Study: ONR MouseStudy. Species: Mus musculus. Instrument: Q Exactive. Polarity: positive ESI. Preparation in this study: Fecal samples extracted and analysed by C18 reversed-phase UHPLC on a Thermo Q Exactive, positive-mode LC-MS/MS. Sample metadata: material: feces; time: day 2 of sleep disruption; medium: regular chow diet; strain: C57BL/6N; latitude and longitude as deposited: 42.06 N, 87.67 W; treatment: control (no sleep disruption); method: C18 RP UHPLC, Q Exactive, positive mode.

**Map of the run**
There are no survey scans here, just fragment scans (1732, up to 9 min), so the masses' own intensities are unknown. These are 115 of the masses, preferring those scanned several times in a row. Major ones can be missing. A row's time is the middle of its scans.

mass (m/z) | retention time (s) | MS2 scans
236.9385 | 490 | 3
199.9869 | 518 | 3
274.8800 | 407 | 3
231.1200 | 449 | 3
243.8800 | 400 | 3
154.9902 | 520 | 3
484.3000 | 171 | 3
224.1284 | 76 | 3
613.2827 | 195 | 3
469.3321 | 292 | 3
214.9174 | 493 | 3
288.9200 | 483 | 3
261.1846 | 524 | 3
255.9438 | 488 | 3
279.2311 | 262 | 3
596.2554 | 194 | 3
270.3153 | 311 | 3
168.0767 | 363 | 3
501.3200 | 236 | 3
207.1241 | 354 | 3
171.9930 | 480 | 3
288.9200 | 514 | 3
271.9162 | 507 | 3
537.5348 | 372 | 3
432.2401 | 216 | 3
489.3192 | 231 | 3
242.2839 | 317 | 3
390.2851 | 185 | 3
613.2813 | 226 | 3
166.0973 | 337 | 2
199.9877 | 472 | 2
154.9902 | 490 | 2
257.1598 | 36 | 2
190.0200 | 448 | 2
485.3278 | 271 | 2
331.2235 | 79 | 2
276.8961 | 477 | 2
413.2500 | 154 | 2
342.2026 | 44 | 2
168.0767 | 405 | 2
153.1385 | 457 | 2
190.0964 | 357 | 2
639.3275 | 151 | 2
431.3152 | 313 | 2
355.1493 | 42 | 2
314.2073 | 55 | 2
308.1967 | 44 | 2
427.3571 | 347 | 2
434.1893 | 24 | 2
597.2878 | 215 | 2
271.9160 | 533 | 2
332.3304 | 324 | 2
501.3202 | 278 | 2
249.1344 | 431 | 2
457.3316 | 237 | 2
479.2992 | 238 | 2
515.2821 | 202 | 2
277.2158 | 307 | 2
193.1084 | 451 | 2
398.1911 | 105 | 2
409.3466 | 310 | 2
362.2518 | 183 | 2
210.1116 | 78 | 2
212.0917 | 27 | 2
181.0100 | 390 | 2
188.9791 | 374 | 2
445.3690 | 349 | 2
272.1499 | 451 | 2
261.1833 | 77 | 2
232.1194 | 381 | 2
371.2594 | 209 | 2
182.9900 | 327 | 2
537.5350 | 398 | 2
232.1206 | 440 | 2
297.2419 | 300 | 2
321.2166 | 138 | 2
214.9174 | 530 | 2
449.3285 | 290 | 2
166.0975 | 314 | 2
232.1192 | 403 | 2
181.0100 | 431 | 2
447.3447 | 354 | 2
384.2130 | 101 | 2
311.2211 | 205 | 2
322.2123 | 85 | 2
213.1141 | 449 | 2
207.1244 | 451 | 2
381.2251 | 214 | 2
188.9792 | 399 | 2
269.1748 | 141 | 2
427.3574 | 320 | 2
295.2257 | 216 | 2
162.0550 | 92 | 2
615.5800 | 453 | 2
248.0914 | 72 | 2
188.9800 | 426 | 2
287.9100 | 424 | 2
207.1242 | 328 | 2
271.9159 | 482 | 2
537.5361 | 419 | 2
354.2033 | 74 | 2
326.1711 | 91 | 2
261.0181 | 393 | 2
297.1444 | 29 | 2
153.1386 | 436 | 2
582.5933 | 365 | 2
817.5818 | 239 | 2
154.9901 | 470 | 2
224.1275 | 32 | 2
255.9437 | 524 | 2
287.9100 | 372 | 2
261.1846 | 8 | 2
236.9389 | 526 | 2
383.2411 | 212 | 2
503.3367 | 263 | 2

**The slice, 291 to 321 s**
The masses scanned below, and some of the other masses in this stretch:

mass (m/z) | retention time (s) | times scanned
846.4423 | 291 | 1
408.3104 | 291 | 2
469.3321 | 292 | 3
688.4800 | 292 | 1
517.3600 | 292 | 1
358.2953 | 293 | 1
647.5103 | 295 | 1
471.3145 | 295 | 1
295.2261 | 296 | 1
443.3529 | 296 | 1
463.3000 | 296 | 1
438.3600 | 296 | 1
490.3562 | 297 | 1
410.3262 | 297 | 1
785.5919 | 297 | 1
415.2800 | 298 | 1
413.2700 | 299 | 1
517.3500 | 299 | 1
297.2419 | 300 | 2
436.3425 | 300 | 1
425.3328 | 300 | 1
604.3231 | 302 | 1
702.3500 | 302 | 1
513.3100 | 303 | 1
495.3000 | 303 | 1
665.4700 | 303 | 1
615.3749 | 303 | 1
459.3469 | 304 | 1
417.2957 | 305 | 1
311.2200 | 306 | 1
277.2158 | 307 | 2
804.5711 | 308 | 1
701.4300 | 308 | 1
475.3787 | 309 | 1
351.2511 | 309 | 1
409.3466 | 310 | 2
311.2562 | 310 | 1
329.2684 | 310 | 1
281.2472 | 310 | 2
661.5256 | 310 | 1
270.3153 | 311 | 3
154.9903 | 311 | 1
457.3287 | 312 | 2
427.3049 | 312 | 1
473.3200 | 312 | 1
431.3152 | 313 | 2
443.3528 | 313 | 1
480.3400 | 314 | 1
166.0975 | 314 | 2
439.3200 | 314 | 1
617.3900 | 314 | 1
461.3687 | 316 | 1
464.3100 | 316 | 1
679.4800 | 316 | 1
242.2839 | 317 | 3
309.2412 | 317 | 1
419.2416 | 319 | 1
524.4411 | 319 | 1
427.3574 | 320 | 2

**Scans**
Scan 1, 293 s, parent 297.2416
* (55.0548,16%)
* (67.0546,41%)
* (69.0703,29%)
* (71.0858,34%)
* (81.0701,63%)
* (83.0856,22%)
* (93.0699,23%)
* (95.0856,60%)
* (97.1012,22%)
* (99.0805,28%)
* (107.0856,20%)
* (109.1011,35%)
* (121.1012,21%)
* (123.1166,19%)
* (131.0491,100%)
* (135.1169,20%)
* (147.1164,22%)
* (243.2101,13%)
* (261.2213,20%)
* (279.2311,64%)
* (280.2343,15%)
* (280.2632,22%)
Composition C18H33O3+; not identified further.
Peaks: 55.0548 = C4H7+; 67.0546 = C5H7+; 69.0703 = C5H9+; 71.0858 = C5H11+; 81.0701 = C6H9+; 83.0856 = C6H11+; 93.0699 = C7H9+; 95.0856 = C7H11+; 97.1012 = C7H13+; 99.0805 = C6H11O+; 107.0856 = C8H11+; 109.1011 = C8H13+; 123.1166 = C9H15+; 135.1169 = C10H15+; 147.1164 = C11H15+; 243.2101 = C18H27+; 261.2213 = C18H29O+; 279.2311 = C18H31O2+

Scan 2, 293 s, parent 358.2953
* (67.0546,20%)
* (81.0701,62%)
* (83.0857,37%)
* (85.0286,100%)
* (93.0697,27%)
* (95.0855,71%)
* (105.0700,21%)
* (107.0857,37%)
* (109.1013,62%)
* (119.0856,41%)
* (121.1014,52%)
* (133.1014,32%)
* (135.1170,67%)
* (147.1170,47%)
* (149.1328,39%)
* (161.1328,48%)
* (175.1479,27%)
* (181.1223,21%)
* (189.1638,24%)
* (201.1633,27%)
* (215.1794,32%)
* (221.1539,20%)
Composition C20H40NO4+; not identified further. This scan alone may not settle the call.
Peaks: 67.0546 = C5H7+; 81.0701 = C6H9+; 83.0857 = C6H11+; 85.0286 = C4H5O2+; 93.0697 = C7H9+; 95.0855 = C7H11+; 105.0700 = C8H9+; 107.0857 = C8H11+; 109.1013 = C8H13+; 119.0856 = C9H11+; 133.1014 = C10H13+; 135.1170 = C10H15+; 147.1170 = C11H15+; 149.1328 = C11H17+; 161.1328 = C12H17+; 175.1479 = C13H19+; 181.1223 = C11H17O2+; 189.1638 = C14H21+

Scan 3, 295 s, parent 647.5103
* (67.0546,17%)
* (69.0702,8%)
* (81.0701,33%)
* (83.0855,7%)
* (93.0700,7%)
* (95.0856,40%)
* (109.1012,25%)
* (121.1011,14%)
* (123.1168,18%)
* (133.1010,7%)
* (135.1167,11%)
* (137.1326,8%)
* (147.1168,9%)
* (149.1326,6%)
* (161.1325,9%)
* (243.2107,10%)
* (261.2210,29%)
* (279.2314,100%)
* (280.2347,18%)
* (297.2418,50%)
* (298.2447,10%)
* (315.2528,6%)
By mass alone: 161.1325 C12H17+, 149.1326 C11H17+, 147.1168 C11H15+, 137.1326 C10H17+, 135.1167 C10H15+, 133.1010 C10H13+, 123.1168 C9H15+, 109.1012 C8H13+, 95.0856 C7H11+, 93.0700 C7H9+, 83.0855 C6H11+, 81.0701 C6H9+, 69.0702 C5H9+, 67.0546 C5H7+. Ranked ion formulas (unconfirmed): C36H71O9+, score 0.41; C37H67N4O5+, score 0.09. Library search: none.

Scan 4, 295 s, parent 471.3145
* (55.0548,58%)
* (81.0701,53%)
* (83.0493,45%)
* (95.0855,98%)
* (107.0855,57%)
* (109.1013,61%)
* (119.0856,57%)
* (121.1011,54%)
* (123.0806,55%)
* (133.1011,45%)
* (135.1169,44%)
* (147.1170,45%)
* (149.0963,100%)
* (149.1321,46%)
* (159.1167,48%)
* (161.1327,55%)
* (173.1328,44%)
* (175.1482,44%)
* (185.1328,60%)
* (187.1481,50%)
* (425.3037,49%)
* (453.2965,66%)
By mass alone: 173.1328 C13H17+, 161.1327 C12H17+, 159.1167 C12H15+, 149.1321 C11H17+, 147.1170 C11H15+, 135.1169 C10H15+, 133.1011 C10H13+, 119.0856 C9H11+, 109.1013 C8H13+, 107.0855 C8H11+, 95.0855 C7H11+, 81.0701 C6H9+, 55.0548 C4H7+. No formula scored well. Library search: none.

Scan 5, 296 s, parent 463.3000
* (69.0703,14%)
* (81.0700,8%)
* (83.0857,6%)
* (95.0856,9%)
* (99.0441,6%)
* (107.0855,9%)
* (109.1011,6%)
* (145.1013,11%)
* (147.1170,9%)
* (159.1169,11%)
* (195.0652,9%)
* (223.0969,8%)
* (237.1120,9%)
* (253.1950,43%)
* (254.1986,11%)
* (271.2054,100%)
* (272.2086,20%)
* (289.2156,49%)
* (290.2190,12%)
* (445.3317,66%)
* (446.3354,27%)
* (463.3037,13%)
By mass alone: 159.1169 C12H15+, 147.1170 C11H15+, 145.1013 C11H13+, 109.1011 C8H13+, 107.0855 C8H11+, 95.0856 C7H11+, 83.0857 C6H11+, 81.0700 C6H9+, 69.0703 C5H9+. No formula scored well. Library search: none.

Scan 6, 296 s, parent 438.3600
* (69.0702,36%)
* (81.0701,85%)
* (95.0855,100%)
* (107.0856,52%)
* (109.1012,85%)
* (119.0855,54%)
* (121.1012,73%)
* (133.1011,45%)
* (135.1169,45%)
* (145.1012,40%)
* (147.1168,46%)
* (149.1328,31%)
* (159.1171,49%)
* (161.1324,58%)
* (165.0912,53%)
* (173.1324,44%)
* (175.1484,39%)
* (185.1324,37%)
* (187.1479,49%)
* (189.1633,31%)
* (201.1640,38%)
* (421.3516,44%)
C26H48NO4+; most likely C26H44O4 as [M+NH4]+. No structure assigned.
Peaks: 69.0702 = C5H9+; 81.0701 = C6H9+; 95.0855 = C7H11+; 107.0856 = C8H11+; 109.1012 = C8H13+; 119.0855 = C9H11+; 133.1011 = C10H13+; 135.1169 = C10H15+; 145.1012 = C11H13+; 147.1168 = C11H15+; 149.1328 = C11H17+; 159.1171 = C12H15+; 161.1324 = C12H17+; 165.0912 = C10H13O2+; 173.1324 = C13H17+; 175.1484 = C13H19+; 185.1324 = C14H17+; 187.1479 = C14H19+; 189.1633 = C14H21+; 201.1640 = C15H21+

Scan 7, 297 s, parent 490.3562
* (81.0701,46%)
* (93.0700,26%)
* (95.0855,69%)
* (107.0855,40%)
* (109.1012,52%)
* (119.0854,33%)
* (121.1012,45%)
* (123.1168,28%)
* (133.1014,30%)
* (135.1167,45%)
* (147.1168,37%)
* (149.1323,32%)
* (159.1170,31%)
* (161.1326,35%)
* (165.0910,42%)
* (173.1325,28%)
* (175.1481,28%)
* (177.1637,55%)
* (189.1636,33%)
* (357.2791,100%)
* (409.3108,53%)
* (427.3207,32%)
By mass alone: 173.1325 C13H17+, 161.1326 C12H17+, 159.1170 C12H15+, 149.1323 C11H17+, 147.1168 C11H15+, 135.1167 C10H15+, 133.1014 C10H13+, 123.1168 C9H15+, 119.0854 C9H11+, 109.1012 C8H13+, 107.0855 C8H11+, 95.0855 C7H11+, 93.0700 C7H9+, 81.0701 C6H9+. No formula scored well. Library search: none.

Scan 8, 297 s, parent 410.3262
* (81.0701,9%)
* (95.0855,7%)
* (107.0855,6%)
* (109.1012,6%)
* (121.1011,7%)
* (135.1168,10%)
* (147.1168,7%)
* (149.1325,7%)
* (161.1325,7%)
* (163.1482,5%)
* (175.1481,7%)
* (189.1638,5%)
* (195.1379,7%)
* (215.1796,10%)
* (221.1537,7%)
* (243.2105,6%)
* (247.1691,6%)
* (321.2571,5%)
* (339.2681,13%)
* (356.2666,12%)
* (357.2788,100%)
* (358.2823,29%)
[M+NH4]+ of Deoxycholic acid (C24H40O4); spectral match. CC(CCC(=O)O)C1CCC2C3CCC4CC(O)CCC4(C)C3CC(O)C12C Could also be ChenoDeoxyCholic acid (CC(CCC(=O)O)C1CCC2C3C(O)CC4CC(O)CCC4(C)C3CCC12C). (Lipids and lipid-like molecules > Steroids and steroid derivatives).
Peaks: 81.0701 = C6H9+; 95.0855 = C7H11+; 107.0855 = C8H11+; 109.1012 = C8H13+; 135.1168 = C10H15+; 147.1168 = C11H15+; 149.1325 = C11H17+; 161.1325 = C12H17+; 163.1482 = C12H19+; 175.1481 = C13H19+; 189.1638 = C14H21+; 195.1379 = C12H19O2+; 215.1796 = C16H23+; 221.1537 = C14H21O2+; 321.2571 = C24H33+; 339.2681 = C24H35O+; 357.2788 = C24H37O2+

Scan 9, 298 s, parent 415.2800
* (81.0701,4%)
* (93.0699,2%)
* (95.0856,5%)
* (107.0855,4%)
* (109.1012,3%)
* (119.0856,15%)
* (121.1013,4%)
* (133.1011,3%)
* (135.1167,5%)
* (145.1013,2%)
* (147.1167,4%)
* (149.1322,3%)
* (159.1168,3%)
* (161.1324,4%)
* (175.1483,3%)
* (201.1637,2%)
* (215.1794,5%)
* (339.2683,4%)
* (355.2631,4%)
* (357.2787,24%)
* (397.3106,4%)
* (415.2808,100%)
Comes out with scan 8, and together they fit one molecule, C24H40O4, as [M+NH4]+ there and [M+Na]+ here. Going by this scan only: Likely ChenoDeoxyCholic acid, CC(CCC(=O)O)C1CCC2C3C(O)CC4CC(O)CCC4(C)C3CCC12C or a close isomer (C24H40O4, [M+Na]+). Class: Steroids and steroid derivatives.
Peaks: 81.0701 = C6H9+; 93.0699 = C7H9+; 95.0856 = C7H11+; 107.0855 = C8H11+; 109.1012 = C8H13+; 119.0856 = C9H11+; 133.1011 = C10H13+; 135.1167 = C10H15+; 145.1013 = C11H13+; 147.1167 = C11H15+; 149.1322 = C11H17+; 159.1168 = C12H15+; 161.1324 = C12H17+; 175.1483 = C13H19+; 201.1637 = C15H21+; 215.1794 = C16H23+; 339.2683 = C24H35O+; 415.2808 = C24H40NaO4+ (precursor)

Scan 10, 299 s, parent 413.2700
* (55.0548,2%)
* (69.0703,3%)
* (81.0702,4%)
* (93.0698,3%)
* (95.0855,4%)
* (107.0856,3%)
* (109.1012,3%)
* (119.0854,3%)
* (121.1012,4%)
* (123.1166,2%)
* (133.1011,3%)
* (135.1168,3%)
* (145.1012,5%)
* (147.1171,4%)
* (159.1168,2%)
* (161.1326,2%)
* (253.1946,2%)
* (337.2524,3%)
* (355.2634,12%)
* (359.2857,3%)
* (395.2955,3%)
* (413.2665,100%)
By mass alone: 161.1326 C12H17+, 159.1168 C12H15+, 147.1171 C11H15+, 145.1012 C11H13+, 135.1168 C10H15+, 133.1011 C10H13+, 123.1166 C9H15+, 119.0854 C9H11+, 109.1012 C8H13+, 107.0856 C8H11+, 95.0855 C7H11+, 93.0698 C7H9+, 81.0702 C6H9+, 69.0703 C5H9+, 55.0548 C4H7+. Ranked ion formulas (unconfirmed): C26H37O4+, score 0.21. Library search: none.

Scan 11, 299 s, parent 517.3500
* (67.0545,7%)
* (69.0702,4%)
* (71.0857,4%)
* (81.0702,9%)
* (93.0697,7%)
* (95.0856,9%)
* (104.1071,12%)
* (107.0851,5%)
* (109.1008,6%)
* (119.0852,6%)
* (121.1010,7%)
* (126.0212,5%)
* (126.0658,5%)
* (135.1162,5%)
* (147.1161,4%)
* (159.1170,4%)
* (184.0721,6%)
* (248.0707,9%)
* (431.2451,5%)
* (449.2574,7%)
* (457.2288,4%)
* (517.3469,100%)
By mass alone: 159.1170 C12H15+, 147.1161 C11H15+, 135.1162 C10H15+, 126.0658 C5H8N3O+, 119.0852 C9H11+, 109.1008 C8H13+, 107.0851 C8H11+, 104.1071 C5H14NO+, 95.0856 C7H11+, 93.0697 C7H9+, 81.0702 C6H9+, 71.0857 C5H11+, 69.0702 C5H9+, 67.0545 C5H7+. Possible markers: 104.1071 (choline). No formula scored well. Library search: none.

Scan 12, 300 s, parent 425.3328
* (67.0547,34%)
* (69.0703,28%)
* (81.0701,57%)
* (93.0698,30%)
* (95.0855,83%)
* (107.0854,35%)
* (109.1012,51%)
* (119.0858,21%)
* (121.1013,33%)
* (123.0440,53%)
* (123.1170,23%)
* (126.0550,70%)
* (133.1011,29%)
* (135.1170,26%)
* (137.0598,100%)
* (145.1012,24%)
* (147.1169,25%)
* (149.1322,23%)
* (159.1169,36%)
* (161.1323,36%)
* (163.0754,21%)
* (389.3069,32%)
By mass alone: 161.1323 C12H17+, 159.1169 C12H15+, 149.1322 C11H17+, 147.1169 C11H15+, 145.1012 C11H13+, 135.1170 C10H15+, 133.1011 C10H13+, 123.1170 C9H15+, 119.0858 C9H11+, 109.1012 C8H13+, 107.0854 C8H11+, 95.0855 C7H11+, 93.0698 C7H9+, 81.0701 C6H9+, 69.0703 C5H9+, 67.0547 C5H7+. No formula scored well. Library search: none.

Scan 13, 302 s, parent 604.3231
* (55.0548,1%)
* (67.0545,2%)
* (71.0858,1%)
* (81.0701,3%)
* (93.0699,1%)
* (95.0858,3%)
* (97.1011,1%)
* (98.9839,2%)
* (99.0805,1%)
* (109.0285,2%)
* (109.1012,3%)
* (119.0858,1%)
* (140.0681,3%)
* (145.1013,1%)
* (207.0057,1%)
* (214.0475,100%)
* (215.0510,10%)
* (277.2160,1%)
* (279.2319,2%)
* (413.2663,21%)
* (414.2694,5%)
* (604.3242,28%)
C34H47NNaO7+; most likely C34H47NO7 as [M+Na]+. No structure assigned. This scan alone may not settle the call.
Chance of each structure for C34H47NO7 [M+Na]+: CC(CCC(=O)O)C1CCC2C3C(O)CC4CC(OC(=O)CC5C(=O)Nc6ccccc65)CCC4(C)C3CC(O)C12C (in silico) 14%; none of these 86%
Peaks: 214.0475 = C10H9NNaO3+; 604.3242 = C34H47NNaO7+ (precursor)

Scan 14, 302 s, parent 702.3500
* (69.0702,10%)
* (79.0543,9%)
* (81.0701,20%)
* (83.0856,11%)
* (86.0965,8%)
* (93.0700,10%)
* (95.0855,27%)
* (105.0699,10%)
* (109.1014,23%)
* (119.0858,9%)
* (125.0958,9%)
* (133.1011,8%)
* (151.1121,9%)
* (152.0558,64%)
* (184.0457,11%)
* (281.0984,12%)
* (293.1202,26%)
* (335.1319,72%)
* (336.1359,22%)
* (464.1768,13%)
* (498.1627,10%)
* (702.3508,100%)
By mass alone: 151.1121 C10H15O+, 133.1011 C10H13+, 119.0858 C9H11+, 109.1014 C8H13+, 105.0699 C8H9+, 95.0855 C7H11+, 93.0700 C7H9+, 86.0965 C5H12N+, 83.0856 C6H11+, 81.0701 C6H9+, 79.0543 C6H7+, 69.0702 C5H9+. No formula scored well. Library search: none.

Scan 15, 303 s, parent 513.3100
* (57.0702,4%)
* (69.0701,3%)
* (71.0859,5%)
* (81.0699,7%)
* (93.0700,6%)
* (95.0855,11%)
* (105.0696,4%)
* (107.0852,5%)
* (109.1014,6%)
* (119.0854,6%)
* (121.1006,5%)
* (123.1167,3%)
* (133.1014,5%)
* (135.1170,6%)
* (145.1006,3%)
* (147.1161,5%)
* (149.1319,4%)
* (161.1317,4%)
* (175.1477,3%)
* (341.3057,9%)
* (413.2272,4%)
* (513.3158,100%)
By mass alone: 149.1319 C11H17+, 147.1161 C11H15+, 145.1006 C11H13+, 135.1170 C10H15+, 133.1014 C10H13+, 123.1167 C9H15+, 119.0854 C9H11+, 109.1014 C8H13+, 107.0852 C8H11+, 105.0696 C8H9+, 95.0855 C7H11+, 93.0700 C7H9+, 81.0699 C6H9+, 71.0859 C5H11+, 69.0701 C5H9+, 57.0702 C4H9+. Ranked ion formulas (unconfirmed): C33H41N2O3+, score 0.10. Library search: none.

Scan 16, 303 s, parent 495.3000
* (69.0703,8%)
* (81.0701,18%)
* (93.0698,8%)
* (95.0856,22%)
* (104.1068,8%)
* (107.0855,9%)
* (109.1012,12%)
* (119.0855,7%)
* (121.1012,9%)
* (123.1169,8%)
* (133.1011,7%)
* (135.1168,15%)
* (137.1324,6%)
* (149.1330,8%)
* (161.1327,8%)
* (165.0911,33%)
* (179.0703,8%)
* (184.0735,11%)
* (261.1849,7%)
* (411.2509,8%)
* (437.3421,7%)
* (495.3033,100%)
By mass alone: 161.1327 C12H17+, 149.1330 C11H17+, 137.1324 C10H17+, 135.1168 C10H15+, 133.1011 C10H13+, 123.1169 C9H15+, 119.0855 C9H11+, 109.1012 C8H13+, 107.0855 C8H11+, 104.1068 C5H14NO+, 95.0856 C7H11+, 93.0698 C7H9+, 81.0701 C6H9+, 69.0703 C5H9+. Possible markers: 104.1068 (choline). No formula scored well. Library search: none.

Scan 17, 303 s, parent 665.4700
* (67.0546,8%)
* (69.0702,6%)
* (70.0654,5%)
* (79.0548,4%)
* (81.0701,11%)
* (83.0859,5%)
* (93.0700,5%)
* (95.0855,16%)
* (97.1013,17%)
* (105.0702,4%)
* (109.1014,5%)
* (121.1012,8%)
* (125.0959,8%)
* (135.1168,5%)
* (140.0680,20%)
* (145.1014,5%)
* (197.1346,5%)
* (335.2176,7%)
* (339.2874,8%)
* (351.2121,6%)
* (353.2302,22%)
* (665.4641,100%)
By mass alone: 145.1014 C11H13+, 135.1168 C10H15+, 109.1014 C8H13+, 105.0702 C8H9+, 97.1013 C7H13+, 95.0855 C7H11+, 93.0700 C7H9+, 83.0859 C6H11+, 81.0701 C6H9+, 79.0548 C6H7+, 70.0654 C4H8N+, 69.0702 C5H9+, 67.0546 C5H7+. Possible markers: 70.0654 (proline immonium). No formula scored well. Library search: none.

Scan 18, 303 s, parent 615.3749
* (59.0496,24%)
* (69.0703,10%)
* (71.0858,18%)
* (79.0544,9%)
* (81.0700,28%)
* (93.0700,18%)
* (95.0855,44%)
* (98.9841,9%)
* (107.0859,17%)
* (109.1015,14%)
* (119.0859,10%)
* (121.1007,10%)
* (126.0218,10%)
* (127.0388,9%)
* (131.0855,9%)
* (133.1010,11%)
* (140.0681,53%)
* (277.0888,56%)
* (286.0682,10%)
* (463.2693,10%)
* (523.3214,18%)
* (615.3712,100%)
By mass alone: 133.1010 C10H13+, 131.0855 C10H11+, 119.0859 C9H11+, 109.1015 C8H13+, 107.0859 C8H11+, 95.0855 C7H11+, 93.0700 C7H9+, 81.0700 C6H9+, 79.0544 C6H7+, 71.0858 C5H11+, 69.0703 C5H9+, 59.0496 C3H7O+. No formula scored well. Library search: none.

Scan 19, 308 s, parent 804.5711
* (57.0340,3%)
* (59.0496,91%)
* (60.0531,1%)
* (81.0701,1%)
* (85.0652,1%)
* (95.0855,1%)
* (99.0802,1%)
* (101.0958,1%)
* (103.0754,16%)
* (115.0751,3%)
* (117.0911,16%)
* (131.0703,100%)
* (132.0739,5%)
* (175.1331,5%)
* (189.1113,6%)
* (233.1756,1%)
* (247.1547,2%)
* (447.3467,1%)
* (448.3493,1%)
Ion formula probably C39H82NO15+.
Chance of each structure for C39H78O15 [M+NH4]+: CC(O)COC(C)COC(C)COC(C)COC(C)COC(C)COC(C)COC(C)COC(C)COC(C)COC(C)COC(C)COC(C)C(=O)O (in silico) 11%; CC(O)COC(C)COC(C)COC(C)COC(C)COC(C)COC(C)COC(C)COC(C)COC(C)COC(C)COC(C)COCCC(=O)O 6%; none of these 83%
Peaks: 59.0496 = C3H7O+; 103.0754 = C5H11O2+; 117.0911 = C6H13O2+; 131.0703 = C6H11O3+; 175.1331 = C9H19O3+; 189.1113 = C9H17O4+

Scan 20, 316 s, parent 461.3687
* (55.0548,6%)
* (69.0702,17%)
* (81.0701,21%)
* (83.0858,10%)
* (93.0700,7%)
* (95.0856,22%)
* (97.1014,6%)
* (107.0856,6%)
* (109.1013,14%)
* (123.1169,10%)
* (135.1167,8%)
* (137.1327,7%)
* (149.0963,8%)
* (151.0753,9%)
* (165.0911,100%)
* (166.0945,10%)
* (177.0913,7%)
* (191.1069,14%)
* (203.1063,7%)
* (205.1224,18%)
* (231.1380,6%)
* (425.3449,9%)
By mass alone: 137.1327 C10H17+, 135.1167 C10H15+, 123.1169 C9H15+, 109.1013 C8H13+, 107.0856 C8H11+, 97.1014 C7H13+, 95.0856 C7H11+, 93.0700 C7H9+, 83.0858 C6H11+, 81.0701 C6H9+, 69.0702 C5H9+, 55.0548 C4H7+. Ranked ion formulas (unconfirmed): C23H49N4O5+, score 0.12. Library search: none.

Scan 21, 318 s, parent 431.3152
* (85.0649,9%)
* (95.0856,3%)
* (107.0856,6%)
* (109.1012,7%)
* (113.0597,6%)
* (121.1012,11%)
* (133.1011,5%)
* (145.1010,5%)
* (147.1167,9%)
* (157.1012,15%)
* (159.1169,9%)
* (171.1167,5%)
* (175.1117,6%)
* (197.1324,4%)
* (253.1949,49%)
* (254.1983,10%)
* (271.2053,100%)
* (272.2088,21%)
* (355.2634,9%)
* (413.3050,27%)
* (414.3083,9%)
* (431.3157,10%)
Level 3: related to the [M+H]+ ion of diosgenin, CC1CCC2(OC1)OC1CC3C4CC=C5CC(O)CCC5(C)C4CCC3(C)C1C2C, with +O (+15.9949 Da). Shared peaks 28, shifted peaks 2. That gives C27H42O4 ([M+H]+). Most simply an extra oxygen (hydroxylated or oxidized form), position undetermined. The link is tentative.
Peaks: 95.0856 = C7H11+; 107.0856 = C8H11+; 109.1012 = C8H13+; 133.1011 = C10H13+; 145.1010 = C11H13+; 147.1167 = C11H15+; 157.1012 = C12H13+; 159.1169 = C12H15+; 171.1167 = C13H15+; 175.1117 = C12H15O+; 197.1324 = C15H17+; 253.1949 = C19H25+; 271.2053 = C19H27O+; 431.3157 = C27H43O4+ (precursor)

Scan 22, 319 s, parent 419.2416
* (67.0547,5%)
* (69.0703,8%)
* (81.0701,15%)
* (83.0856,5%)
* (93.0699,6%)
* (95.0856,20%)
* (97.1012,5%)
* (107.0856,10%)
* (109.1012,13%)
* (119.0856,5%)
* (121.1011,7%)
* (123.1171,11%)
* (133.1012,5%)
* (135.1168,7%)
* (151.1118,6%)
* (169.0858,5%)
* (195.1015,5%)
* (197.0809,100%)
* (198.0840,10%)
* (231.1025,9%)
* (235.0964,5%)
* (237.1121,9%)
Composition C24H35O6+; not identified further. Class: Prenol lipids.
Peaks: 67.0547 = C5H7+; 69.0703 = C5H9+; 81.0701 = C6H9+; 83.0856 = C6H11+; 93.0699 = C7H9+; 95.0856 = C7H11+; 97.1012 = C7H13+; 107.0856 = C8H11+; 109.1012 = C8H13+; 119.0856 = C9H11+; 123.1171 = C9H15+; 133.1012 = C10H13+; 135.1168 = C10H15+; 151.1118 = C10H15O+; 169.0858 = C9H13O3+; 195.1015 = C11H15O3+; 197.0809 = C10H13O4+; 231.1025 = C14H15O3+; 235.0964 = C13H15O4+; 237.1121 = C13H17O4+

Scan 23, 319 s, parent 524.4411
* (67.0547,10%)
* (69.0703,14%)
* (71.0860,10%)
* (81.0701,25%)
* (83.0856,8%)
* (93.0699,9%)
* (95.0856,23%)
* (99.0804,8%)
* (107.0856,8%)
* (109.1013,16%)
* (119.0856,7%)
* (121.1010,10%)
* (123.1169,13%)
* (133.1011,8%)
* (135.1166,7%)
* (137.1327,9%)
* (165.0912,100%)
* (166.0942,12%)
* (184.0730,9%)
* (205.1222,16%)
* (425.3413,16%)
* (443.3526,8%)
The ion is best explained as C30H58N3O4+.
Peaks: 67.0547 = C5H7+; 69.0703 = C5H9+; 71.0860 = C5H11+; 81.0701 = C6H9+; 83.0856 = C6H11+; 93.0699 = C7H9+; 95.0856 = C7H11+; 99.0804 = C6H11O+; 107.0856 = C8H11+; 109.1013 = C8H13+; 119.0856 = C9H11+; 123.1169 = C9H15+; 133.1011 = C10H13+; 135.1166 = C10H15+; 137.1327 = C10H17+; 165.0912 = C10H13O2+; 205.1222 = C13H17O2+

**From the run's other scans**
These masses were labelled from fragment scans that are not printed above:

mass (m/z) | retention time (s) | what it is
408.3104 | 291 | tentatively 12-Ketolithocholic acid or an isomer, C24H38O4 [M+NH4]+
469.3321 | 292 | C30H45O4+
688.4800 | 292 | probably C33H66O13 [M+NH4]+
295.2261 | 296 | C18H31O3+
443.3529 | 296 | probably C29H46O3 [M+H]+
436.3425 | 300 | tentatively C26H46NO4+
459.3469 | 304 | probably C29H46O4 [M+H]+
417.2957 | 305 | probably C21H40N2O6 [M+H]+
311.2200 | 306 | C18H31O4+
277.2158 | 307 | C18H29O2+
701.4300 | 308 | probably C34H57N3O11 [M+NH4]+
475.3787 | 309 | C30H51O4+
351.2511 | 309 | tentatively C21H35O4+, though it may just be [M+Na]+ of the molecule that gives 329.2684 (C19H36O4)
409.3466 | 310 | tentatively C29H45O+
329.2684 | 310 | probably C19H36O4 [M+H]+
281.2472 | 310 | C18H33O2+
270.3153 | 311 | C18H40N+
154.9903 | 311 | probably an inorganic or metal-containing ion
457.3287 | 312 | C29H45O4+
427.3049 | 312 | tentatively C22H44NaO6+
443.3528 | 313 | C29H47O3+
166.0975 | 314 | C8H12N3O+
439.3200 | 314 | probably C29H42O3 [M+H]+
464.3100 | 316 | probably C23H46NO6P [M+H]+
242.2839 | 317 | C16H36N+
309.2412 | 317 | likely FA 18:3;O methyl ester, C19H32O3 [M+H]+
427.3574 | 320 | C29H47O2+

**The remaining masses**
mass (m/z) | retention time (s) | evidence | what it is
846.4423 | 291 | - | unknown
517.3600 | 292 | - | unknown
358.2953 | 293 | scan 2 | probably C20H40NO4+
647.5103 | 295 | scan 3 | unknown
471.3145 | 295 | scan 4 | unknown
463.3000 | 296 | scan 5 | unknown
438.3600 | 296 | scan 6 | probably C26H44O4 [M+NH4]+
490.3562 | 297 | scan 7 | unknown
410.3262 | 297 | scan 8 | putatively Deoxycholic acid or an isomer, C24H40O4 [M+NH4]+
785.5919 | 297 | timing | probably [2M+H]+ of the molecule that gives 410.3262 (putatively Deoxycholic acid or an isomer)
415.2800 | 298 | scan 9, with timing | likely ChenoDeoxyCholic acid or an isomer, C24H40O4 [M+Na]+, though it may just be [M+Na]+ of the molecule that gives 410.3262 (putatively Deoxycholic acid or an isomer)
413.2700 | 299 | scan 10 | unknown
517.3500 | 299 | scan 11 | unknown
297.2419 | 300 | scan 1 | C18H33O3+
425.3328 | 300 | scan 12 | unknown
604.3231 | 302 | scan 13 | probably C34H47NO7 [M+Na]+
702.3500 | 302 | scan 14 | unknown
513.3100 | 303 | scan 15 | unknown
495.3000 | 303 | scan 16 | unknown
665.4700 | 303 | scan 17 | unknown
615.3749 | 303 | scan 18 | unknown
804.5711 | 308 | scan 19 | tentatively C39H82NO15+
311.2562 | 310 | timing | probably [M+H-H2O]+ of the molecule that gives 329.2684 (C19H36O4)
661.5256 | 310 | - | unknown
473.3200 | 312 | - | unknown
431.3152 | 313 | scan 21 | probably C27H42O4 [M+H]+
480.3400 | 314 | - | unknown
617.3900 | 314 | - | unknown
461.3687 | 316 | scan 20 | unknown
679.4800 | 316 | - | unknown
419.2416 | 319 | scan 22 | C24H35O6+
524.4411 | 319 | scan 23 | C30H58N3O4+

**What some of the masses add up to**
- At 297 s, 2 masses probably come from one molecule, putatively Deoxycholic acid or an isomer (C24H40O4): 410.3262 [M+NH4]+ and 785.5919 [2M+H]+.
- At 310 s, 2 masses probably come from one molecule, C19H36O4: 329.2684 [M+H]+ and 311.2562 [M+H-H2O]+.